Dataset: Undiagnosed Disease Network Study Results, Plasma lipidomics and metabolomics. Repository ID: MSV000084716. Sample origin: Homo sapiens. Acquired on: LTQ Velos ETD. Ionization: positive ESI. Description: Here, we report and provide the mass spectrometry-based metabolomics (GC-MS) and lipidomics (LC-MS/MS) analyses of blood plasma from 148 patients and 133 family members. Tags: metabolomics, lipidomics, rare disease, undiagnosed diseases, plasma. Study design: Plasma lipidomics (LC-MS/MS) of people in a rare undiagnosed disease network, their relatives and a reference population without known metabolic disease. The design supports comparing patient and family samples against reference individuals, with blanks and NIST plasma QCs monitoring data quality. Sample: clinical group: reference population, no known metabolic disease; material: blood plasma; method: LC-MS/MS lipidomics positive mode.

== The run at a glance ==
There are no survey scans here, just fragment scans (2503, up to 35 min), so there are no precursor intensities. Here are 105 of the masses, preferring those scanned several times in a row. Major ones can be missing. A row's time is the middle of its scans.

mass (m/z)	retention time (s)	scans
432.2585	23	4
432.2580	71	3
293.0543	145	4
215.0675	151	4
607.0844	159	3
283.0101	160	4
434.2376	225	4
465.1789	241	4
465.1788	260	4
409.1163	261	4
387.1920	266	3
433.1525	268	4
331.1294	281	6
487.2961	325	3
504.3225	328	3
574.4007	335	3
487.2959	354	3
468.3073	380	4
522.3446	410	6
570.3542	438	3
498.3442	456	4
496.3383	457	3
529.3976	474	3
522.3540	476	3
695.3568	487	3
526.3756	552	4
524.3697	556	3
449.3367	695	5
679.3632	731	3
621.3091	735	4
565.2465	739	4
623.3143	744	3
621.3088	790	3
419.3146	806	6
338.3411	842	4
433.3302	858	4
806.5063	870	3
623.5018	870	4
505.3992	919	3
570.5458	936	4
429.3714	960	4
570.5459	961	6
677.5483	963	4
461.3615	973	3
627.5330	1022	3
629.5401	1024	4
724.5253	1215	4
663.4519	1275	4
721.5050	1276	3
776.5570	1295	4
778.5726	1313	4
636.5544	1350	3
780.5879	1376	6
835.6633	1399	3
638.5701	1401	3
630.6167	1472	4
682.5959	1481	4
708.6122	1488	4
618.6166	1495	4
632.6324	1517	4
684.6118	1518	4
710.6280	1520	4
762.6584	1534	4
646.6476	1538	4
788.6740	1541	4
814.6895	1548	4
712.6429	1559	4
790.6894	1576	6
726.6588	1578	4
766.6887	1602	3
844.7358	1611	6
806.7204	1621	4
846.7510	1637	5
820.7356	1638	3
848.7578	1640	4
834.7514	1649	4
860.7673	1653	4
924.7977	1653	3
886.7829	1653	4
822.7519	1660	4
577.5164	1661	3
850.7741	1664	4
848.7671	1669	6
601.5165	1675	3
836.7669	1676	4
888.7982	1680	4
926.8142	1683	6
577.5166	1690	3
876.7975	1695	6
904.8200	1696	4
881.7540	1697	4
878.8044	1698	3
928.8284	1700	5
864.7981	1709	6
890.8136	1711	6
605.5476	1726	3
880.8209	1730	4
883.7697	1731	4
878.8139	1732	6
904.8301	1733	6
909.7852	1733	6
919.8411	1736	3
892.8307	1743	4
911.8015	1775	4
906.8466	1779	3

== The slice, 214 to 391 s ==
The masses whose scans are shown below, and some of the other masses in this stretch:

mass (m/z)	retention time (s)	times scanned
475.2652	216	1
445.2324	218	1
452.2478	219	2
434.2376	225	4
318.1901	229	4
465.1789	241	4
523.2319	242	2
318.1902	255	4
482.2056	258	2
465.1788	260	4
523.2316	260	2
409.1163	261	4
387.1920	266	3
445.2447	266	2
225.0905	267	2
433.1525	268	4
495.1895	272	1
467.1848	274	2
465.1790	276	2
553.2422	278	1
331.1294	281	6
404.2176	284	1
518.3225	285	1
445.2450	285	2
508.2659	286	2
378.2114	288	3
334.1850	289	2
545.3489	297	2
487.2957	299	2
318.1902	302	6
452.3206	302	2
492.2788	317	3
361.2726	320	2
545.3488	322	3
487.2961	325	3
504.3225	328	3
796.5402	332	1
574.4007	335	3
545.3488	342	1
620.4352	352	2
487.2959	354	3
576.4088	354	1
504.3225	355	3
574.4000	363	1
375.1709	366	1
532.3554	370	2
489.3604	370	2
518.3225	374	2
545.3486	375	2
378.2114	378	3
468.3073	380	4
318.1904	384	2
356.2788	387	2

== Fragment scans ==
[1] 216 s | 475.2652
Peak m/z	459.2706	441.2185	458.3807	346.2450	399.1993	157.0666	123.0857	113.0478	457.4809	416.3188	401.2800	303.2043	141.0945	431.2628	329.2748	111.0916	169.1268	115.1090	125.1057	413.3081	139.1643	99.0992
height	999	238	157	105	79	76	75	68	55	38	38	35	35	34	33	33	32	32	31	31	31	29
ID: Tentative composition C25H40NaO7+.

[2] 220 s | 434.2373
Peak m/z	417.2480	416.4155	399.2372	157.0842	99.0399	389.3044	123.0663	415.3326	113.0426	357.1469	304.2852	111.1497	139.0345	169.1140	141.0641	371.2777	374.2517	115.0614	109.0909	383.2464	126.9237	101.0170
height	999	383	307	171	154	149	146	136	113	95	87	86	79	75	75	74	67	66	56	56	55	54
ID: Tentative composition C20H36NO9+. This scan alone may not settle the call. Much of the strong signal is not assigned to this ion.

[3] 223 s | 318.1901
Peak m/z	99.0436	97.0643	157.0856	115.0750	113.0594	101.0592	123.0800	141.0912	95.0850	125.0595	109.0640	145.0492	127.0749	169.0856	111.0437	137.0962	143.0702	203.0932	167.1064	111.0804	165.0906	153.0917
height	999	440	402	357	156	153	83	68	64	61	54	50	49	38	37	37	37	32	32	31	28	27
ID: Ion C15H28NO6+, likely [M+NH4]+ of C15H24O6; structure open.
Peaks: 95.0850 = C7H11+; 97.0643 = C6H9O+; 99.0436 = C5H7O2+; 101.0592 = C5H9O2+; 109.0640 = C7H9O+; 113.0594 = C6H9O2+; 115.0750 = C6H11O2+; 123.0800 = C8H11O+; 125.0595 = C7H9O2+; 127.0749 = C7H11O2+; 141.0912 = C8H13O2+; 145.0492 = C6H9O4+; 157.0856 = C8H13O3+

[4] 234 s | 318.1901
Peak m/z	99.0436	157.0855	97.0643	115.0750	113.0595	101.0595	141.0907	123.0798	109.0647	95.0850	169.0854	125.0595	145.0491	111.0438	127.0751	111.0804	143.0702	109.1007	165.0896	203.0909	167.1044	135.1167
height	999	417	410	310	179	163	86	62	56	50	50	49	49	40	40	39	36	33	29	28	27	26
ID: Ion C15H28NO6+, likely [M+NH4]+ of C15H24O6; structure open.
Peaks: 95.0850 = C7H11+; 97.0643 = C6H9O+; 99.0436 = C5H7O2+; 101.0595 = C5H9O2+; 109.0647 = C7H9O+; 113.0595 = C6H9O2+; 115.0750 = C6H11O2+; 123.0798 = C8H11O+; 125.0595 = C7H9O2+; 141.0907 = C8H13O2+; 145.0491 = C6H9O4+; 157.0855 = C8H13O3+; 169.0854 = C9H13O3+

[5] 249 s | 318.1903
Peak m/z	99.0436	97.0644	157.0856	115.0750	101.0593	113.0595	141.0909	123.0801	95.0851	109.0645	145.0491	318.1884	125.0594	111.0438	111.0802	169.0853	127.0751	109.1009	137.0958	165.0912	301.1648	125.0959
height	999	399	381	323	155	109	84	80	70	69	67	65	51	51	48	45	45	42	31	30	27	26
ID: Composition C15H28NO6+; not identified further.
Peaks: 95.0851 = C7H11+; 97.0644 = C6H9O+; 99.0436 = C5H7O2+; 101.0593 = C5H9O2+; 109.0645 = C7H9O+; 109.1009 = C8H13+; 111.0438 = C6H7O2+; 111.0802 = C7H11O+; 113.0595 = C6H9O2+; 115.0750 = C6H11O2+; 123.0801 = C8H11O+; 125.0594 = C7H9O2+; 127.0751 = C7H11O2+; 141.0909 = C8H13O2+; 145.0491 = C6H9O4+; 157.0856 = C8H13O3+; 169.0853 = C9H13O3+; 318.1884 = precursor

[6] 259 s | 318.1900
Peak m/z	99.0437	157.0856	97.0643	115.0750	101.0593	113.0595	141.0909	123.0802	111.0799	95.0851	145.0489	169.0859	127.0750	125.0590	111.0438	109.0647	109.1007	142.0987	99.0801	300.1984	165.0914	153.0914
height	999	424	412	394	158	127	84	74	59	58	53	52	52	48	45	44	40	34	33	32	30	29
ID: Ion C15H28NO6+, likely [M+NH4]+ of C15H24O6; structure open.
Peaks: 95.0851 = C7H11+; 97.0643 = C6H9O+; 99.0437 = C5H7O2+; 101.0593 = C5H9O2+; 109.0647 = C7H9O+; 111.0438 = C6H7O2+; 111.0799 = C7H11O+; 113.0595 = C6H9O2+; 115.0750 = C6H11O2+; 123.0802 = C8H11O+; 125.0590 = C7H9O2+; 127.0750 = C7H11O2+; 141.0909 = C8H13O2+; 145.0489 = C6H9O4+; 157.0856 = C8H13O3+; 169.0859 = C9H13O3+

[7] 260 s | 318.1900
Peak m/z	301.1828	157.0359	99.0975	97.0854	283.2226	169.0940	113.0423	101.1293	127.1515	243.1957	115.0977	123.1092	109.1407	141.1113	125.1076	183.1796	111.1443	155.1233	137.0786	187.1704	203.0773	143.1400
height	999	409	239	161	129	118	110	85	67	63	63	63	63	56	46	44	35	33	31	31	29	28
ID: Composition C15H28NO6+; not identified further. This scan alone may not settle the call. Much of the strong signal is not assigned to this ion.

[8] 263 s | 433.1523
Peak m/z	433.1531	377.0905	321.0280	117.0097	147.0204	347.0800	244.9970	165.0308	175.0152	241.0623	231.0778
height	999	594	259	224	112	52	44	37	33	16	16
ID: Tentative composition C19H31O7P2+.
Peaks: 147.0204 = C5H8O3P+; 165.0308 = C5H10O4P+; 175.0152 = C6H8O4P+; 244.9970 = C5H11O7P2+; 321.0280 = C11H15O7P2+; 347.0800 = C14H21O6P2+; 377.0905 = C15H23O7P2+; 433.1531 = precursor
Chance of each structure for C19H30O7P2 [M+H]+: CC(C)(C)c1ccc(OP2(=O)OCC3(COP(=O)(O)C3)CO2)c(C(C)(C)C)c1 (in silico): 16%; none of these: 84%

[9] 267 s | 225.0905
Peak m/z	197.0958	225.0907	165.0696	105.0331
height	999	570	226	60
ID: Tentatively methyl 2-hydroxy-2,2-diphenylacetate, COC(=O)C(O)(c1ccccc1)c1ccccc1 (C15H14O3, [M+H-H2O]+).
Peaks: 105.0331 = C7H5O+; 165.0696 = C13H9+; 197.0958 = C14H13O+; 225.0907 = precursor
Chance of each structure for C15H14O3 [M+H-H2O]+: methyl 2-hydroxy-2,2-diphenylacetate, COC(=O)C(O)(c1ccccc1)c1ccccc1: 69%; none of these: 31%

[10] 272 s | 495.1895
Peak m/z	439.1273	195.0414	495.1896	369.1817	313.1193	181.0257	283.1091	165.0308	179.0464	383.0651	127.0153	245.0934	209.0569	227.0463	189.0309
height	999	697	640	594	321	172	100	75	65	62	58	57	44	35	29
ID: Neutral losses: C4H8 to 439.1273. Ranked ion formulas (unconfirmed): C21H37O9P2+ 0.82. If right, neutral C21H36O9P2, [M+H]+. If C21H37O9P2+: fragment formulas: 439.1273 C17H29O9P2+, 383.0651 C13H21O9P2+, 369.1817 C19H30O5P+, 313.1193 C15H22O5P+, 283.1091 C14H20O4P+, 245.0934 C11H18O4P+, 209.0569 C7H14O5P+, 195.0414 C6H12O5P+, 181.0257 C5H10O5P+, 179.0464 C6H12O4P+, 165.0308 C5H10O4P+, 127.0153 C2H8O4P+. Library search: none.

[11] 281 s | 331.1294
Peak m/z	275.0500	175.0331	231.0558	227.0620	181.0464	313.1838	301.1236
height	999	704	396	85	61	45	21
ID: Tentative composition C18H15N6O+. Possibly formed in the source.

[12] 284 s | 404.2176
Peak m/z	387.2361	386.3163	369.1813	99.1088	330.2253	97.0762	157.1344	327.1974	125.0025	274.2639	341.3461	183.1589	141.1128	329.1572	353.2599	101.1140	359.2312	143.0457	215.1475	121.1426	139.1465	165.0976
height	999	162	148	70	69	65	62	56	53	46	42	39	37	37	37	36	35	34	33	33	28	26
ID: Neutral losses: H2O + NH3 to 369.1813. Small ions: 97.0762 C5H9N2+. No confident formula. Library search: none.

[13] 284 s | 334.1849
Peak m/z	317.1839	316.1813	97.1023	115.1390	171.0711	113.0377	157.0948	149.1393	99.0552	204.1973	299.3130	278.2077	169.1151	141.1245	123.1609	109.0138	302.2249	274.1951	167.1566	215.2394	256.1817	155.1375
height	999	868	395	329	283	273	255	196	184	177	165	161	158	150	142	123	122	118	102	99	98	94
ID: Composition C15H28NO7+; not identified further. This scan alone may not settle the call.

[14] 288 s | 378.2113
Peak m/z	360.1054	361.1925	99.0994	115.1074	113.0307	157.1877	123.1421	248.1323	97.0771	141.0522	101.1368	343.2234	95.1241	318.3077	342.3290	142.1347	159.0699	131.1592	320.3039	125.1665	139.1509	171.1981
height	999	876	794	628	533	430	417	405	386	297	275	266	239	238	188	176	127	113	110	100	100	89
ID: Tentative composition C17H32NO8+. This scan alone may not settle the call. Much of the strong signal is not assigned to this ion.

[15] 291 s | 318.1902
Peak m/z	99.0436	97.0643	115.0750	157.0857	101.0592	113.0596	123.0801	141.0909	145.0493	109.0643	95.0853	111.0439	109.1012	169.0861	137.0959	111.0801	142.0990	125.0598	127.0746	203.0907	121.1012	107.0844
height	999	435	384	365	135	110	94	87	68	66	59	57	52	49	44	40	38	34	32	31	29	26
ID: Composition C15H28NO6+; not identified further.
Peaks: 95.0853 = C7H11+; 97.0643 = C6H9O+; 99.0436 = C5H7O2+; 101.0592 = C5H9O2+; 109.0643 = C7H9O+; 109.1012 = C8H13+; 111.0439 = C6H7O2+; 111.0801 = C7H11O+; 113.0596 = C6H9O2+; 115.0750 = C6H11O2+; 123.0801 = C8H11O+; 137.0959 = C9H13O+; 141.0909 = C8H13O2+; 145.0493 = C6H9O4+; 157.0857 = C8H13O3+; 169.0861 = C9H13O3+

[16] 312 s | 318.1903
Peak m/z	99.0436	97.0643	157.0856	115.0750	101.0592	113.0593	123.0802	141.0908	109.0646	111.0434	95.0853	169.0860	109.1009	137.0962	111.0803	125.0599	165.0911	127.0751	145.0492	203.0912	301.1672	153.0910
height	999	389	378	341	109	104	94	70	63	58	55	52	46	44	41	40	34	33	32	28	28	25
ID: Composition C15H28NO6+; not identified further.
Peaks: 95.0853 = C7H11+; 97.0643 = C6H9O+; 99.0436 = C5H7O2+; 101.0592 = C5H9O2+; 109.0646 = C7H9O+; 109.1009 = C8H13+; 111.0434 = C6H7O2+; 111.0803 = C7H11O+; 113.0593 = C6H9O2+; 115.0750 = C6H11O2+; 123.0802 = C8H11O+; 125.0599 = C7H9O2+; 137.0962 = C9H13O+; 141.0908 = C8H13O2+; 157.0856 = C8H13O3+; 169.0860 = C9H13O3+

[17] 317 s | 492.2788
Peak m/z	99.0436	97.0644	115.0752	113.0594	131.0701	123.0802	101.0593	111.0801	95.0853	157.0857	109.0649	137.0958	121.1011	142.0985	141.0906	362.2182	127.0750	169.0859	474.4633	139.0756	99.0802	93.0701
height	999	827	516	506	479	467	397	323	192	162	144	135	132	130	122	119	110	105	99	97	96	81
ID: Composition C23H42NO10+; not identified further.
Peaks: 93.0701 = C7H9+; 95.0853 = C7H11+; 97.0644 = C6H9O+; 99.0436 = C5H7O2+; 99.0802 = C6H11O+; 101.0593 = C5H9O2+; 109.0649 = C7H9O+; 111.0801 = C7H11O+; 113.0594 = C6H9O2+; 115.0752 = C6H11O2+; 121.1011 = C9H13+; 123.0802 = C8H11O+; 127.0750 = C7H11O2+; 131.0701 = C6H11O3+; 137.0958 = C9H13O+; 139.0756 = C8H11O2+; 141.0906 = C8H13O2+; 157.0857 = C8H13O3+; 169.0859 = C9H13O3+

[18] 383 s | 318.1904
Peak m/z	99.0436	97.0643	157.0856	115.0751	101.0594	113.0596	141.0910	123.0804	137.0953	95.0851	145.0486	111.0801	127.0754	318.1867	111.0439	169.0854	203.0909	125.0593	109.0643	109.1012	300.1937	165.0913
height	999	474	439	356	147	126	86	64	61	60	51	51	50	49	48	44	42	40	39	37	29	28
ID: Ion C15H28NO6+, likely [M+NH4]+ of C15H24O6; structure open.
Peaks: 95.0851 = C7H11+; 97.0643 = C6H9O+; 99.0436 = C5H7O2+; 101.0594 = C5H9O2+; 111.0439 = C6H7O2+; 111.0801 = C7H11O+; 113.0596 = C6H9O2+; 115.0751 = C6H11O2+; 123.0804 = C8H11O+; 127.0754 = C7H11O2+; 137.0953 = C9H13O+; 141.0910 = C8H13O2+; 145.0486 = C6H9O4+; 157.0856 = C8H13O3+; 169.0854 = C9H13O3+; 203.0909 = C9H15O5+; 318.1867 = precursor
Chance of each structure for C15H24O6 [M+NH4]+: CC=COC1C(C2COC(C)(C)O2)OC2OC(C)(C)OC21: 11%; none of these: 89%

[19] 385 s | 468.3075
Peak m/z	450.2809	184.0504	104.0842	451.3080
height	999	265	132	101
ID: Tentative composition C22H47NO7P+. This scan alone may not settle the call. Much of the strong signal is not assigned to this ion.

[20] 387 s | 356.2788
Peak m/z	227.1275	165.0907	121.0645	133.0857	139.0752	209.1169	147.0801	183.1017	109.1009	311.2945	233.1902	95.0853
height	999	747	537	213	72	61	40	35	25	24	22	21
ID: Tentatively CC(C)(C)CC(C)(C)c1ccc(OCCOCCOCCO)cc1 (C20H34O4, [M+NH4]+). Class: Benzene and substituted derivatives.
Peaks: 121.0645 = C8H9O+; 139.0752 = C8H11O2+; 165.0907 = C10H13O2+; 227.1275 = C12H19O4+
Chance of each structure for C20H34O4 [M+NH4]+: CC(C)(C)CC(C)(C)c1ccc(OCCOCCOCCO)cc1: 65%; CCCCCC(C)(C)c1ccc(OCCOCCOCCO)cc1: 6%; none of these: 29%

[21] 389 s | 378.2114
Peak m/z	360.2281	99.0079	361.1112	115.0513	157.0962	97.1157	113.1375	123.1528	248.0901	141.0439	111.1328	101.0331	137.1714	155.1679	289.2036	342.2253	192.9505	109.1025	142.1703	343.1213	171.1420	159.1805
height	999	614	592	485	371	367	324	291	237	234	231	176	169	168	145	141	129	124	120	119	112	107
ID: Small ions: 141.0439 C9H5N2+, 99.0079 C4H3O3+. No confident formula. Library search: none.

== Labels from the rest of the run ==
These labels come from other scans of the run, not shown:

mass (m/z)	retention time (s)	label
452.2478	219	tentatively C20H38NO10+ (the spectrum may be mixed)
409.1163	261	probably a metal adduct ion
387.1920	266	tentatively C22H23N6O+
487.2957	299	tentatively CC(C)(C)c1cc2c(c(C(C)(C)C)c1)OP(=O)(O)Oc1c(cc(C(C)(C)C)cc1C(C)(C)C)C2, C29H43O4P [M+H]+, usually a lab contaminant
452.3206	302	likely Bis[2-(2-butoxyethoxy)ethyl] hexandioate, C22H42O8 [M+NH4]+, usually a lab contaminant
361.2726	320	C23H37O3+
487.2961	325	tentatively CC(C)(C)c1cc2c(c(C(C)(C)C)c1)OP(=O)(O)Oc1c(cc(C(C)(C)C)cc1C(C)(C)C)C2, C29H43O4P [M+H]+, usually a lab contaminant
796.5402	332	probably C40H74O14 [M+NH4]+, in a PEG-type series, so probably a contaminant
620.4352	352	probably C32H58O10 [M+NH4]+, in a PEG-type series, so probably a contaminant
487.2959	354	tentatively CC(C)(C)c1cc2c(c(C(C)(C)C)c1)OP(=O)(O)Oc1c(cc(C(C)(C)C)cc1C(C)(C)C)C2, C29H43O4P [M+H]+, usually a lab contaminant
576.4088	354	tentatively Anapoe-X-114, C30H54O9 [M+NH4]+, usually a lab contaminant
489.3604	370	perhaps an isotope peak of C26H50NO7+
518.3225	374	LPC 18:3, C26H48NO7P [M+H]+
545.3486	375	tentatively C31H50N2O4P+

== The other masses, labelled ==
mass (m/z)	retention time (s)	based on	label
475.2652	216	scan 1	tentatively C25H40NaO7+
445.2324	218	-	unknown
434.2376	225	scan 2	tentatively C20H36NO9+ (the spectrum may be mixed)
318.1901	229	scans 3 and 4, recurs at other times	probably C15H24O6 [M+NH4]+ (perhaps background, or a peak's tail)
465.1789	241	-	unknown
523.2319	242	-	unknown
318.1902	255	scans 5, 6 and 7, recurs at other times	probably C15H24O6 [M+NH4]+ (perhaps background, or a peak's tail)
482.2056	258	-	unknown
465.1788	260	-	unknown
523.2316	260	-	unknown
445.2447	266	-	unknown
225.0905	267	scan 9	tentatively methyl 2-hydroxy-2,2-diphenylacetate, C15H14O3 [M+H-H2O]+
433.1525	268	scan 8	tentatively C19H31O7P2+
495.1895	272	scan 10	unknown
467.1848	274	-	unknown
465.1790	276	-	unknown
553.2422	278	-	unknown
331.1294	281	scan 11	tentatively C18H15N6O+
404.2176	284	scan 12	unknown
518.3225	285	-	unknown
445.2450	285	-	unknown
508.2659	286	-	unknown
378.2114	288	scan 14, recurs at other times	tentatively C17H32NO8+ (the spectrum may be mixed) (perhaps background, or a peak's tail)
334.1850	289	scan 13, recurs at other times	probably C15H28NO7+ (perhaps background, or a peak's tail)
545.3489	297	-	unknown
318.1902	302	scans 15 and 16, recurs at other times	C15H28NO6+ (perhaps background, or a peak's tail)
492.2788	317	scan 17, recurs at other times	C23H42NO10+ (perhaps background, or a peak's tail)
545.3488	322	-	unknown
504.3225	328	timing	probably [M+NH4]+ of the molecule that gives 487.2961 (C29H43O4P), usually a lab contaminant
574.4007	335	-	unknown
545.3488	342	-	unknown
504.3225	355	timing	probably [M+NH4]+ of the molecule that gives 487.2959 (C29H43O4P), usually a lab contaminant
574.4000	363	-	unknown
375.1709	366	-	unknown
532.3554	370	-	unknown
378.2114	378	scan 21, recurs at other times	unknown (perhaps background, or a peak's tail)
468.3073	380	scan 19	tentatively C22H47NO7P+ (the spectrum may be mixed)
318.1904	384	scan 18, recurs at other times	probably C15H24O6 [M+NH4]+ (perhaps background, or a peak's tail)
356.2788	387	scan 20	tentatively CC(C)(C)CC(C)(C)c1ccc(OCCOCCOCCO)cc1, C20H34O4 [M+NH4]+, usually a lab contaminant

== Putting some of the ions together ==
- At 325 s, 2 masses probably come from one molecule, tentatively CC(C)(C)c1cc2c(c(C(C)(C)C)c1)OP(=O)(O)Oc1c(cc(C(C)(C)C)cc1C(C)(C)C)C2 (C29H43O4P), usually a lab contaminant: 487.2961 [M+H]+ and 504.3225 [M+NH4]+.
- At 354 s, 2 masses probably come from one molecule, tentatively CC(C)(C)c1cc2c(c(C(C)(C)C)c1)OP(=O)(O)Oc1c(cc(C(C)(C)C)cc1C(C)(C)C)C2 (C29H43O4P), usually a lab contaminant: 487.2959 [M+H]+ and 504.3225 [M+NH4]+.